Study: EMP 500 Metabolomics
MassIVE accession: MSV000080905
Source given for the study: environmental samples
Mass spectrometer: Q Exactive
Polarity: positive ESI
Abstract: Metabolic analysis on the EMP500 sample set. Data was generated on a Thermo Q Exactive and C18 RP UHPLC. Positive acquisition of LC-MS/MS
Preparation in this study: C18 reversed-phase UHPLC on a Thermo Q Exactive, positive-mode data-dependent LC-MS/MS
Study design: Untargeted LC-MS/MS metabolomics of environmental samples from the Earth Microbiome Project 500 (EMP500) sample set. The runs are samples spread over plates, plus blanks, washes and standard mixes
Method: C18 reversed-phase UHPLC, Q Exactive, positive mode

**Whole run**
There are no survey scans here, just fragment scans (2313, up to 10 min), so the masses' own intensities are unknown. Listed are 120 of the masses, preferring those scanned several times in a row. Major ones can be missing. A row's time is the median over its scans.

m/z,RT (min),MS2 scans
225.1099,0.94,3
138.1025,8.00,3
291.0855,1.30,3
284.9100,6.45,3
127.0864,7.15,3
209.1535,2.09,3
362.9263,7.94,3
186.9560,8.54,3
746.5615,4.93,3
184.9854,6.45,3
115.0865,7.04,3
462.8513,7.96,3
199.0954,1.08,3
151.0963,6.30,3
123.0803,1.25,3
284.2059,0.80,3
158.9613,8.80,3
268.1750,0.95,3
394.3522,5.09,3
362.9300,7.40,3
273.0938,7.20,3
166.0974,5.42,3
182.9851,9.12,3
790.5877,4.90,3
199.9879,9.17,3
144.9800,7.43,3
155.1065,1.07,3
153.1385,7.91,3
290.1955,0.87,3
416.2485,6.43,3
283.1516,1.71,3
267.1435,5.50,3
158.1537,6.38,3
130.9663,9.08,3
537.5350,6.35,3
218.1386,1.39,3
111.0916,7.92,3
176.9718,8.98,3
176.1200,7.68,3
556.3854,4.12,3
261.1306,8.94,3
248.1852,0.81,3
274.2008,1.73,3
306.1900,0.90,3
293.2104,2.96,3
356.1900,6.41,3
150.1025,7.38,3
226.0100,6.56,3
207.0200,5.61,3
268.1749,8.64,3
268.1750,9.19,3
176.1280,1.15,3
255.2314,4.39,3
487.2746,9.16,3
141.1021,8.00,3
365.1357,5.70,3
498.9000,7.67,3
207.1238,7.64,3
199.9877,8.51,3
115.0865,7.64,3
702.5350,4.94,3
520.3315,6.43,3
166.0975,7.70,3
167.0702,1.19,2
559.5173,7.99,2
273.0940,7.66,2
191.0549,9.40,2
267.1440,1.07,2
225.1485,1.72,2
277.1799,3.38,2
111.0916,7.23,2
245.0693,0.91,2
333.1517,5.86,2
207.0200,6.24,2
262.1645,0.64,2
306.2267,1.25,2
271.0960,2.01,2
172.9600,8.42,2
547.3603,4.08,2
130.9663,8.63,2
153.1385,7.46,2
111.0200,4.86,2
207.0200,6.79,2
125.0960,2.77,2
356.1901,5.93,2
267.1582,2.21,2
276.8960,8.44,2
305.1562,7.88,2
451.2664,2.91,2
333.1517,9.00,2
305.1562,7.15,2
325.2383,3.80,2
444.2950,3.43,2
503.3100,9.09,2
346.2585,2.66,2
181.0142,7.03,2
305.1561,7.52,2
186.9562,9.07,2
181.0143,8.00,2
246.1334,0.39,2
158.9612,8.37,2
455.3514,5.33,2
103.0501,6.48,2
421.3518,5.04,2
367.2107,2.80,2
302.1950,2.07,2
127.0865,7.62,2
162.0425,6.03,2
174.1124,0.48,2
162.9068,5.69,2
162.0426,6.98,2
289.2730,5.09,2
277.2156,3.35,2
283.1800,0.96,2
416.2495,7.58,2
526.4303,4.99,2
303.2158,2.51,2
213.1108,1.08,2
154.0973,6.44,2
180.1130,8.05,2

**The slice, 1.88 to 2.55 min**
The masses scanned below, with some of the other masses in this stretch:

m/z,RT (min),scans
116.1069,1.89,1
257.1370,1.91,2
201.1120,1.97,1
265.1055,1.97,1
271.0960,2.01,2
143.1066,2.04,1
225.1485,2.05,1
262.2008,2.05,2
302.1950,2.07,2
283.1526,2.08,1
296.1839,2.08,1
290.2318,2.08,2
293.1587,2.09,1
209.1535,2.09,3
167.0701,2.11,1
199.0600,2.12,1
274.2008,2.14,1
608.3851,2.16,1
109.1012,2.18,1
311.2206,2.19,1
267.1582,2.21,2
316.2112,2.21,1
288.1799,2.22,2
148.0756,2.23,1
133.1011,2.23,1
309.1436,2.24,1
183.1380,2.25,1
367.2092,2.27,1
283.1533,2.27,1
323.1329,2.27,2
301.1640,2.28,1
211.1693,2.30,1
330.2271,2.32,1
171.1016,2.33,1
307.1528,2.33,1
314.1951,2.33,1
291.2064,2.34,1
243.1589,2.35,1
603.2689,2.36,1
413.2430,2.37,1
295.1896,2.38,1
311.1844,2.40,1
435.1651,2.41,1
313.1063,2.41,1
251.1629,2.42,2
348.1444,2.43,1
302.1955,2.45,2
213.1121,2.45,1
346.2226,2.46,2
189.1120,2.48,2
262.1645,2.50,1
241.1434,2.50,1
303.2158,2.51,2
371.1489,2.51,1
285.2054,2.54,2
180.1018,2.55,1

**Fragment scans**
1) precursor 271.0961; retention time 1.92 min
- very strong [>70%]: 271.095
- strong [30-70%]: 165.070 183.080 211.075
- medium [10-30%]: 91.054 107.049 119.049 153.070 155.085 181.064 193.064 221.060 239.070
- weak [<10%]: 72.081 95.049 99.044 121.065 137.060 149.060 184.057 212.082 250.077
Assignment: [M+H]+ of C16H14O4; a weak lead is COc1cc(C=Cc2ccc(O)c(C=O)c2)ccc1O or something close to it. Confidence 0.51.
Peak assignments: 91.054 C7H7+; 95.049 C6H7O+; 99.044 C5H7O2+; 107.049 C7H7O+; 119.049 C8H7O+; 121.065 C8H9O+; 137.060 C8H9O2+; 149.060 C9H9O2+; 153.070 C12H9+; 155.085 C12H11+; 165.070 C13H9+; 181.064 C13H9O+ loss of C3H6O3; 183.080 C13H11O+ loss of C3H4O3; 211.075 C14H11O2+ loss of C2H4O2; 221.060 C15H9O2+; 239.070 C15H11O3+ loss of CH4O; 271.095 C16H15O4+ precursor
Ranked candidates for C16H14O4 [M+H]+: COc1cc(C=Cc2ccc(O)c(C=O)c2)ccc1O 0.12; COc1cc(C=Cc2ccc(O)cc2)cc(C=O)c1O (in silico) 0.05; other 0.83

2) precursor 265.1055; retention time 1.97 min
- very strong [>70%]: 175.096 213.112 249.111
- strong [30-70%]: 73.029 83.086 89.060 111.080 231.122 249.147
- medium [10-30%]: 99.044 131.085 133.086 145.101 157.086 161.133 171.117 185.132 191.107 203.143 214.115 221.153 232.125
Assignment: C12H18NaO5+; most likely C12H18O5 as [M+Na]+. No structure assigned. Confidence 0.73.
Peak assignments: 73.029 C3H5O2+; 83.086 C6H11+; 89.060 C4H9O2+; 99.044 C5H7O2+; 111.080 C7H11O+; 131.085 C10H11+; 133.086 C6H13O3+; 145.101 C11H13+; 157.086 C8H13O3+; 175.096 C8H15O4+ loss of C4H3NaO; 191.107 C12H15O2+; 213.112 C11H17O4+ loss of CHNaO

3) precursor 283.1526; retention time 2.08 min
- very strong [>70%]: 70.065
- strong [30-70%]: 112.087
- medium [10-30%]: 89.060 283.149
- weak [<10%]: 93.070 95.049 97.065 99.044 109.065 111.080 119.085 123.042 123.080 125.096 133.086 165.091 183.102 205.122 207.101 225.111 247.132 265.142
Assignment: Fragments with one fitting formula: 133.086 C6H13O3+, 112.087 C5H10N3+, 99.044 C5H7O2+, 89.060 C4H9O2+, 70.065 C4H8N+. Often a marker: 89.060 (polyethylene glycol unit), 70.065 (proline immonium); isomers are possible.

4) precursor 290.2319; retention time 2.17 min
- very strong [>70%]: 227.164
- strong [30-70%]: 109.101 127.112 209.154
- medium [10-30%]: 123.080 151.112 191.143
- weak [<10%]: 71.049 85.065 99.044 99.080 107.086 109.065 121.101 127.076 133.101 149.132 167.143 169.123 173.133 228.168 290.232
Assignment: C15H32NO4+; most likely C15H28O4 as [M+NH4]+. No structure assigned. Confidence 0.85.
Peak assignments: 71.049 C4H7O+; 85.065 C5H9O+; 99.044 C5H7O2+; 99.080 C6H11O+; 107.086 C8H11+; 109.101 C8H13+; 121.101 C9H13+; 123.080 C8H11O+; 127.076 C7H11O2+; 127.112 C8H15O+; 133.101 C10H13+; 149.132 C11H17+; 151.112 C10H15O+; 173.133 C13H17+; 191.143 C13H19O+; 209.154 C13H21O2+; 227.164 C13H23O3+; 290.232 C15H32NO4+ precursor

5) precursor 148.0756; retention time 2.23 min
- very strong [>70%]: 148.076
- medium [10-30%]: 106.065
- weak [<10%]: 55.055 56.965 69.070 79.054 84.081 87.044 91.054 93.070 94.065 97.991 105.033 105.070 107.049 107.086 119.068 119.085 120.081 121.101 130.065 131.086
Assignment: C9H10NO+; most likely C9H9NO as [M+H]+. No structure assigned. Confidence 0.72.
Peak assignments: 55.055 C4H7+ loss of C5H3NO; 79.054 C6H7+ loss of C3H3NO; 91.054 C7H7+ loss of C2H3NO; 93.070 C7H9+ loss of C2HNO; 94.065 C6H8N+ loss of C3H2O; 105.033 C7H5O+ loss of C2H5N; 105.070 C8H9+ loss of HNCO; 106.065 C7H8N+ loss of C2H2O; 107.049 C7H7O+ loss of C2H3N; 120.081 C8H10N+ loss of CO; 130.065 C9H8N+ loss of H2O; 148.076 C9H10NO+ precursor
Ranked candidates for C9H9NO [M+H]+: O=C1CCc2ccccc2N1 0.27; other 0.73

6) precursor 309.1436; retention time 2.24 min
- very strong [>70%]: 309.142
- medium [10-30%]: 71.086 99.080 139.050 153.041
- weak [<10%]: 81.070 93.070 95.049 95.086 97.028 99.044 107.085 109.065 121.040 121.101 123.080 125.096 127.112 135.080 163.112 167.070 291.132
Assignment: Formula candidates: C15H21N2O5+, score 0.75. Top candidate: [M+H]+ of C15H20N2O5. Under C15H21N2O5+: peaks explained: 167.070 C9H11O3+, 163.112 C11H15O+, 139.050 C6H7N2O2+, 135.080 C9H11O+, 127.112 C8H15O+, 125.096 C8H13O+, 123.080 C8H11O+, 121.101 C9H13+, 121.040 C6H5N2O+, 109.065 C7H9O+, 107.085 C8H11+, 99.080 C6H11O+, 99.044 C5H7O2+, 97.028 C5H5O2+, 95.086 C7H11+, 95.049 C6H7O+, 93.070 C7H9+, 81.070 C6H9+, 71.086 C5H11+.

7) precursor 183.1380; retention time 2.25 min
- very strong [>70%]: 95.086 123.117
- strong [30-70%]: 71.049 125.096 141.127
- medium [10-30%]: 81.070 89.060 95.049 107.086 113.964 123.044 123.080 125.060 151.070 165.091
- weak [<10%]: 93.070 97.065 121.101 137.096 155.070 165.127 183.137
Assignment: C11H19O2+; most likely C11H18O2 as [M+H]+. No structure assigned. Confidence 0.82.
Peak assignments: 71.049 C4H7O+; 81.070 C6H9+; 93.070 C7H9+ loss of C4H10O2; 95.049 C6H7O+ loss of C5H12O; 95.086 C7H11+ loss of C4H8O2; 97.065 C6H9O+ loss of C5H10O; 107.086 C8H11+ loss of C3H8O2; 121.101 C9H13+ loss of C2H6O2; 123.080 C8H11O+ loss of C3H8O; 123.117 C9H15+ loss of C2H4O2; 125.060 C7H9O2+ loss of C4H10; 125.096 C8H13O+ loss of C3H6O; 137.096 C9H13O+ loss of C2H6O; 141.127 C9H17O+ loss of C2H2O; 165.127 C11H17O+ loss of H2O; 183.137 C11H19O2+ precursor
Ranked candidates for C11H18O2 [M+H]+: 6-(3-hexenyl)tetrahydro-2H-pyran-2-one, CCC=CCCC1CCCC(=O)O1 0.11; other 0.89

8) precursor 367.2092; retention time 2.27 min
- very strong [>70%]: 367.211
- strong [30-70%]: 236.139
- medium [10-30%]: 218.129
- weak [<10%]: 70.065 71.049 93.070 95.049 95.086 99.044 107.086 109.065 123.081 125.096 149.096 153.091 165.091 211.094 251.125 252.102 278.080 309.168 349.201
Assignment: [M+Na]+ of C18H32O6; a weak lead is delta14-9-PhytoF, CCC(O)C=CC(O)C1CC(O)C(CCCCCCCC(=O)O)O1 or something close to it. Confidence 0.55.
Peak assignments: 71.049 C4H7O+; 93.070 C7H9+; 95.049 C6H7O+; 95.086 C7H11+; 99.044 C5H7O2+; 107.086 C8H11+; 109.065 C7H9O+; 123.081 C8H11O+; 125.096 C8H13O+; 149.096 C10H13O+; 153.091 C9H13O2+; 165.091 C10H13O2+; 211.094 C9H16NaO4+; 251.125 C12H20NaO4+; 309.168 C15H26NaO5+ loss of C3H6O; 367.211 C18H32NaO6+ precursor
Ranked candidates for C18H32O6 [M+Na]+: delta14-9-PhytoF, CCC(O)C=CC(O)C1CC(O)C(CCCCCCCC(=O)O)O1 0.14; delta10-13-PhytoF, CCC1OC(C(O)C=CC(O)CCCCCCCC(=O)O)CC1O 0.06; delta14-10-PhytoF, CCC(O)C=CC1OC(C(O)CCCCCCCC(=O)O)CC1O 0.06; FA 18:2+4O, CCC(O)C1CC(O)C(C=CC(O)CCCCCCCC(=O)O)O1 0.06; CCC(O)C1CC(O)C(CC=CCC(O)CCCCCC(=O)O)O1 0.05; other 0.63

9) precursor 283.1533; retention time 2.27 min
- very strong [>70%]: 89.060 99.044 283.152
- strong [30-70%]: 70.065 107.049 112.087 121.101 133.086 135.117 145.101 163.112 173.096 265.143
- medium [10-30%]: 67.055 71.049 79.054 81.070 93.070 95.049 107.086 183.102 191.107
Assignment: Neutral losses: H2O to 265.143, C6H10O5 to 121.101. Fragments with one fitting formula: 163.112 C11H15O+, 145.101 C11H13+, 135.117 C10H15+, 133.086 C6H13O3+, 121.101 C9H13+, 112.087 C5H10N3+, 107.086 C8H11+, 107.049 C7H7O+, 99.044 C5H7O2+, 95.049 C6H7O+, 93.070 C7H9+, 89.060 C4H9O2+, 81.070 C6H9+, 79.054 C6H7+, 71.049 C4H7O+, 70.065 C4H8N+, 67.055 C5H7+. Often a marker: 133.086 (polyethylene glycol unit), 89.060 (polyethylene glycol unit), 70.065 (proline immonium); isomers are possible.

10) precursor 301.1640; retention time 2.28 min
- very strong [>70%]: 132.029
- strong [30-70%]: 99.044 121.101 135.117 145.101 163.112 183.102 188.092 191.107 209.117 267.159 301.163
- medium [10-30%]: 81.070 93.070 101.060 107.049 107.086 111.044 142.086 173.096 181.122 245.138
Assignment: Ion formula C15H25O6+; adduct and structure open. This scan alone may not settle the call. Confidence 0.91.
Peak assignments: 81.070 C6H9+; 93.070 C7H9+; 99.044 C5H7O2+; 101.060 C5H9O2+; 107.049 C7H7O+; 107.086 C8H11+; 111.044 C6H7O2+; 121.101 C9H13+; 135.117 C10H15+; 145.101 C11H13+; 163.112 C11H15O+; 173.096 C12H13O+; 181.122 C11H17O2+; 183.102 C10H15O3+; 191.107 C12H15O2+; 209.117 C12H17O3+ loss of C3H8O3; 245.138 C12H21O5+ loss of C3H4O; 301.163 C15H25O6+ precursor

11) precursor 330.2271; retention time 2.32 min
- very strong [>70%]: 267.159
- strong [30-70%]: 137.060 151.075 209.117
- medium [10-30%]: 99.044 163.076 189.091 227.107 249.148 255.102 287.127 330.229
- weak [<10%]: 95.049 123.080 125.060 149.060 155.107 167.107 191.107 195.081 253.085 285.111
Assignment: C17H32NO5+; most likely C17H28O5 as [M+NH4]+. No structure assigned. Confidence 0.71.
Peak assignments: 95.049 C6H7O+; 99.044 C5H7O2+; 123.080 C8H11O+; 125.060 C7H9O2+; 137.060 C8H9O2+; 149.060 C9H9O2+; 151.075 C9H11O2+; 155.107 C9H15O2+; 163.076 C10H11O2+; 167.107 C10H15O2+; 249.148 C15H21O3+; 267.159 C15H23O4+; 330.229 C17H32NO5+ precursor
Ranked candidates for C17H28O5 [M+NH4]+: Arteether, CCOC1OC2OC3(C)CCC4C(C)CCC(C1C)C24OO3 0.12; other 0.88

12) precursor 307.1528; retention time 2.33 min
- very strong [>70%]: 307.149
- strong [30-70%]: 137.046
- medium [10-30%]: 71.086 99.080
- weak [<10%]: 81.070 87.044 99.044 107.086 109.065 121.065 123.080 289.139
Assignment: Fragments with one fitting formula: 99.080 C6H11O+, 71.086 C5H11+.

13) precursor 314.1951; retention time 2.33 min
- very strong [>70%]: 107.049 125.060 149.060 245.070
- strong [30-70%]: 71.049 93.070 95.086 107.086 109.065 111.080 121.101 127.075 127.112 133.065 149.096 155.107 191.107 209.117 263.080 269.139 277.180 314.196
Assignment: Tentative composition C16H28NO5+. Confidence 0.64.
Peak assignments: 71.049 C4H7O+; 93.070 C7H9+; 95.086 C7H11+; 107.049 C7H7O+; 107.086 C8H11+; 109.065 C7H9O+; 111.080 C7H11O+; 121.101 C9H13+; 125.060 C7H9O2+; 127.075 C7H11O2+; 127.112 C8H15O+; 133.065 C9H9O+; 149.060 C9H9O2+; 149.096 C10H13O+; 155.107 C9H15O2+; 209.117 C12H17O3+; 269.139 C14H21O5+ loss of C2H7N; 314.196 C16H28NO5+ precursor

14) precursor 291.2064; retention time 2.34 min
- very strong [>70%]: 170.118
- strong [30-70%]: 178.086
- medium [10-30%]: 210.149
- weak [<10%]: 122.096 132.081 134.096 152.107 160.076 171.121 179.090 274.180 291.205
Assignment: Tentative composition C17H27N2O2+. Confidence 0.81.
Peak assignments: 152.107 C9H14NO+; 160.076 C10H10NO+; 170.118 C9H16NO2+; 178.086 C10H12NO2+; 210.149 C12H20NO2+ loss of C5H7N; 291.205 C17H27N2O2+ precursor

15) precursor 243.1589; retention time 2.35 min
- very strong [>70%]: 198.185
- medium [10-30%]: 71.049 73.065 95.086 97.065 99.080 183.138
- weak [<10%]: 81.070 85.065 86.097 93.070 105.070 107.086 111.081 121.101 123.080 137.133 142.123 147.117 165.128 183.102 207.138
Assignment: C13H23O4+; most likely C13H22O4 as [M+H]+. No structure assigned. Some main peaks are unassigned, so the spectrum may be mixed.

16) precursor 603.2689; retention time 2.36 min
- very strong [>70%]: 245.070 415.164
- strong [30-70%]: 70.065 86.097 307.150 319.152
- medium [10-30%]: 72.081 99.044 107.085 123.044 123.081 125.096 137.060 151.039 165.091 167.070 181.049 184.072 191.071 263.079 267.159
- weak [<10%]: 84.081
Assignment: Fragments with one fitting formula: 123.081 C8H11O+, 123.044 C7H7O2+, 107.085 C8H11+, 99.044 C5H7O2+, 86.097 C5H12N+, 84.081 C5H10N+, 72.081 C4H10N+, 70.065 C4H8N+. Often a marker: 70.065 (proline immonium); isomers are possible.

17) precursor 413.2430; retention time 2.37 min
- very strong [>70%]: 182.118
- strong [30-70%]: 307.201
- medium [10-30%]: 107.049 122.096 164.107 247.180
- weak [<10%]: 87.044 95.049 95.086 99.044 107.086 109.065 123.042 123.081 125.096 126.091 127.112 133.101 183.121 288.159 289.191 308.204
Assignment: Tentative composition C24H33N2O4+. Confidence 0.79.
Peak assignments: 107.049 C7H7O+; 122.096 C8H12N+; 125.096 C8H13O+; 126.091 C7H12NO+; 164.107 C10H14NO+; 182.118 C10H16NO2+; 247.180 C15H23N2O+; 289.191 C17H25N2O2+; 307.201 C17H27N2O3+

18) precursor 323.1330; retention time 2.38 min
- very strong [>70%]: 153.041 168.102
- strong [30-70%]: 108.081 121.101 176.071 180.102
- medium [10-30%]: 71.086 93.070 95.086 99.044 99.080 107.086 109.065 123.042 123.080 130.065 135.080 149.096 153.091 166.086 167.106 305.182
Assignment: Fragments with one fitting formula: 149.096 C10H13O+, 135.080 C9H11O+, 130.065 C9H8N+, 123.080 C8H11O+, 121.101 C9H13+, 109.065 C7H9O+, 108.081 C7H10N+, 107.086 C8H11+, 99.080 C6H11O+, 99.044 C5H7O2+, 95.086 C7H11+, 93.070 C7H9+, 71.086 C5H11+.

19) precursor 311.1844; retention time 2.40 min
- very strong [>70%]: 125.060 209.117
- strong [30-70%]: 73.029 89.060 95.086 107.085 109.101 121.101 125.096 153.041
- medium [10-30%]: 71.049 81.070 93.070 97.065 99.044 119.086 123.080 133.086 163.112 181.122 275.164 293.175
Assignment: Ion formula C17H27O5+; adduct and structure open. This scan alone may not settle the call. Confidence 0.90.
Peak assignments: 71.049 C4H7O+; 73.029 C3H5O2+; 81.070 C6H9+; 93.070 C7H9+; 95.086 C7H11+; 97.065 C6H9O+; 99.044 C5H7O2+; 107.085 C8H11+; 109.101 C8H13+; 119.086 C9H11+; 121.101 C9H13+; 123.080 C8H11O+; 125.060 C7H9O2+; 125.096 C8H13O+; 163.112 C11H15O+; 181.122 C11H17O2+; 209.117 C12H17O3+; 275.164 C17H23O3+ loss of 2 H2O; 293.175 C17H25O4+ loss of H2O

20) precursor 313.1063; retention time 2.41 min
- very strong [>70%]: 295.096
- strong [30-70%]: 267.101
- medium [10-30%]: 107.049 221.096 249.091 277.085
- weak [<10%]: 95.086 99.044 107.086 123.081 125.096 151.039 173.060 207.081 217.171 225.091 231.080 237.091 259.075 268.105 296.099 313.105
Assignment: C18H17O5+; most likely C18H16O5 as [M+H]+. No structure assigned. Confidence 0.84.
Peak assignments: 99.044 C5H7O2+; 107.049 C7H7O+; 151.039 C8H7O3+; 221.096 C16H13O+ loss of C2H4O4; 225.091 C15H13O2+ loss of C3H4O3; 237.091 C16H13O2+ loss of C2H4O3; 249.091 C17H13O2+ loss of CH2O2 + H2O; 267.101 C17H15O3+ loss of CH2O2; 277.085 C18H13O3+ loss of 2 H2O; 295.096 C18H15O4+ loss of H2O; 313.105 C18H17O5+ precursor

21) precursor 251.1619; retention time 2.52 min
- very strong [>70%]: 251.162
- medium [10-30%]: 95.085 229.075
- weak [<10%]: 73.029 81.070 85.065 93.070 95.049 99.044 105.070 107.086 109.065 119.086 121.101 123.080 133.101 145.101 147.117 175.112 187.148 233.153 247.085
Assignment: Fragments with one fitting formula: 99.044 C5H7O2+, 95.085 C7H11+, 85.065 C5H9O+, 81.070 C6H9+, 73.029 C3H5O2+.

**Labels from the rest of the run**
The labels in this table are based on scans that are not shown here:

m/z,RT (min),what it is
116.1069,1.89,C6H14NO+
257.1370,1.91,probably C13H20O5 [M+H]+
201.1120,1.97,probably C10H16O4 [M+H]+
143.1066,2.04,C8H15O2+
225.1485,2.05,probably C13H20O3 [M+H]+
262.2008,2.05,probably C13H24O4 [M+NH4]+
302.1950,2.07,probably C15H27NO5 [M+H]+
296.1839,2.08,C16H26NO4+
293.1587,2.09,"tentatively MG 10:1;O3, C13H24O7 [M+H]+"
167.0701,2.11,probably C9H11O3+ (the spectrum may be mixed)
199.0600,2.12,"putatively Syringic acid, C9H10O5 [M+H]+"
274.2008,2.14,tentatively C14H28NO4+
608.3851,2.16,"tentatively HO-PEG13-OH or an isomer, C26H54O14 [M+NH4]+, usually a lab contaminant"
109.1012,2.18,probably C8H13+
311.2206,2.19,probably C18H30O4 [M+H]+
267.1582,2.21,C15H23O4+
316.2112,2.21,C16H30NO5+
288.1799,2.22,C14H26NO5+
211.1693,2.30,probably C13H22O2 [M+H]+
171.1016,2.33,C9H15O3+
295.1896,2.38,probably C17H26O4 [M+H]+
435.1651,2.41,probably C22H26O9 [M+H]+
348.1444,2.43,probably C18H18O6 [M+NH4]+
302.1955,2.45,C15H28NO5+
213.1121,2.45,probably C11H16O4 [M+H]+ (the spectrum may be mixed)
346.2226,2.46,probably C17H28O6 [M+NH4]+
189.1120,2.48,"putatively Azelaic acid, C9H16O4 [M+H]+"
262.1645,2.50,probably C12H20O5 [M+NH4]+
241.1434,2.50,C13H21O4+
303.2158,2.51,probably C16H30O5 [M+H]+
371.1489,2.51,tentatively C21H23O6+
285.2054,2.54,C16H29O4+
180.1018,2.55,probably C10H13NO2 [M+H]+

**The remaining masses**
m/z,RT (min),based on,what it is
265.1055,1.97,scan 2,probably C12H18O5 [M+Na]+
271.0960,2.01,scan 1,"tentatively COc1cc(C=Cc2ccc(O)c(C=O)c2)ccc1O or an isomer, C16H14O4 [M+H]+"
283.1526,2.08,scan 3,no label
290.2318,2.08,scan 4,probably C15H28O4 [M+NH4]+
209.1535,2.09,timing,probably [M+H-2H2O]+ of the molecule that gives 262.2008 (C13H24O4)
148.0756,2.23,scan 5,probably C9H9NO [M+H]+
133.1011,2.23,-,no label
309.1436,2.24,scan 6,no label
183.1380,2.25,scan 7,probably C11H18O2 [M+H]+
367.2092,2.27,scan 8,"tentatively delta14-9-PhytoF or an isomer, C18H32O6 [M+Na]+"
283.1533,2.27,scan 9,no label
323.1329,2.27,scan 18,no label
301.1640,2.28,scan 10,probably C15H25O6+
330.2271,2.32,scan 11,probably C17H28O5 [M+NH4]+
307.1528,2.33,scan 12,no label
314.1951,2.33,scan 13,tentatively C16H28NO5+
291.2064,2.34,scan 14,tentatively C17H27N2O2+
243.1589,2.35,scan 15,probably C13H22O4 [M+H]+ (the spectrum may be mixed)
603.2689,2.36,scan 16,no label
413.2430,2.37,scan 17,tentatively C24H33N2O4+
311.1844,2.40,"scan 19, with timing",probably [M+H-H2O]+ of the molecule that gives 346.2226 (C17H28O6)
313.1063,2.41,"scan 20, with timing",probably [M+H-H2O]+ of the molecule that gives 348.1444 (C18H18O6)
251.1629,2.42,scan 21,no label

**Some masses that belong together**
- At 2.05 min, 2 masses probably come from one molecule, C13H24O4: 262.2008 [M+NH4]+ and 209.1535 [M+H-2H2O]+.
- At 2.43 min, 2 masses probably come from one molecule, C18H18O6: 348.1444 [M+NH4]+ and 313.1063 [M+H-H2O]+.
- At 2.46 min, 2 masses probably come from one molecule, C17H28O6: 346.2226 [M+NH4]+ and 311.1844 [M+H-H2O]+.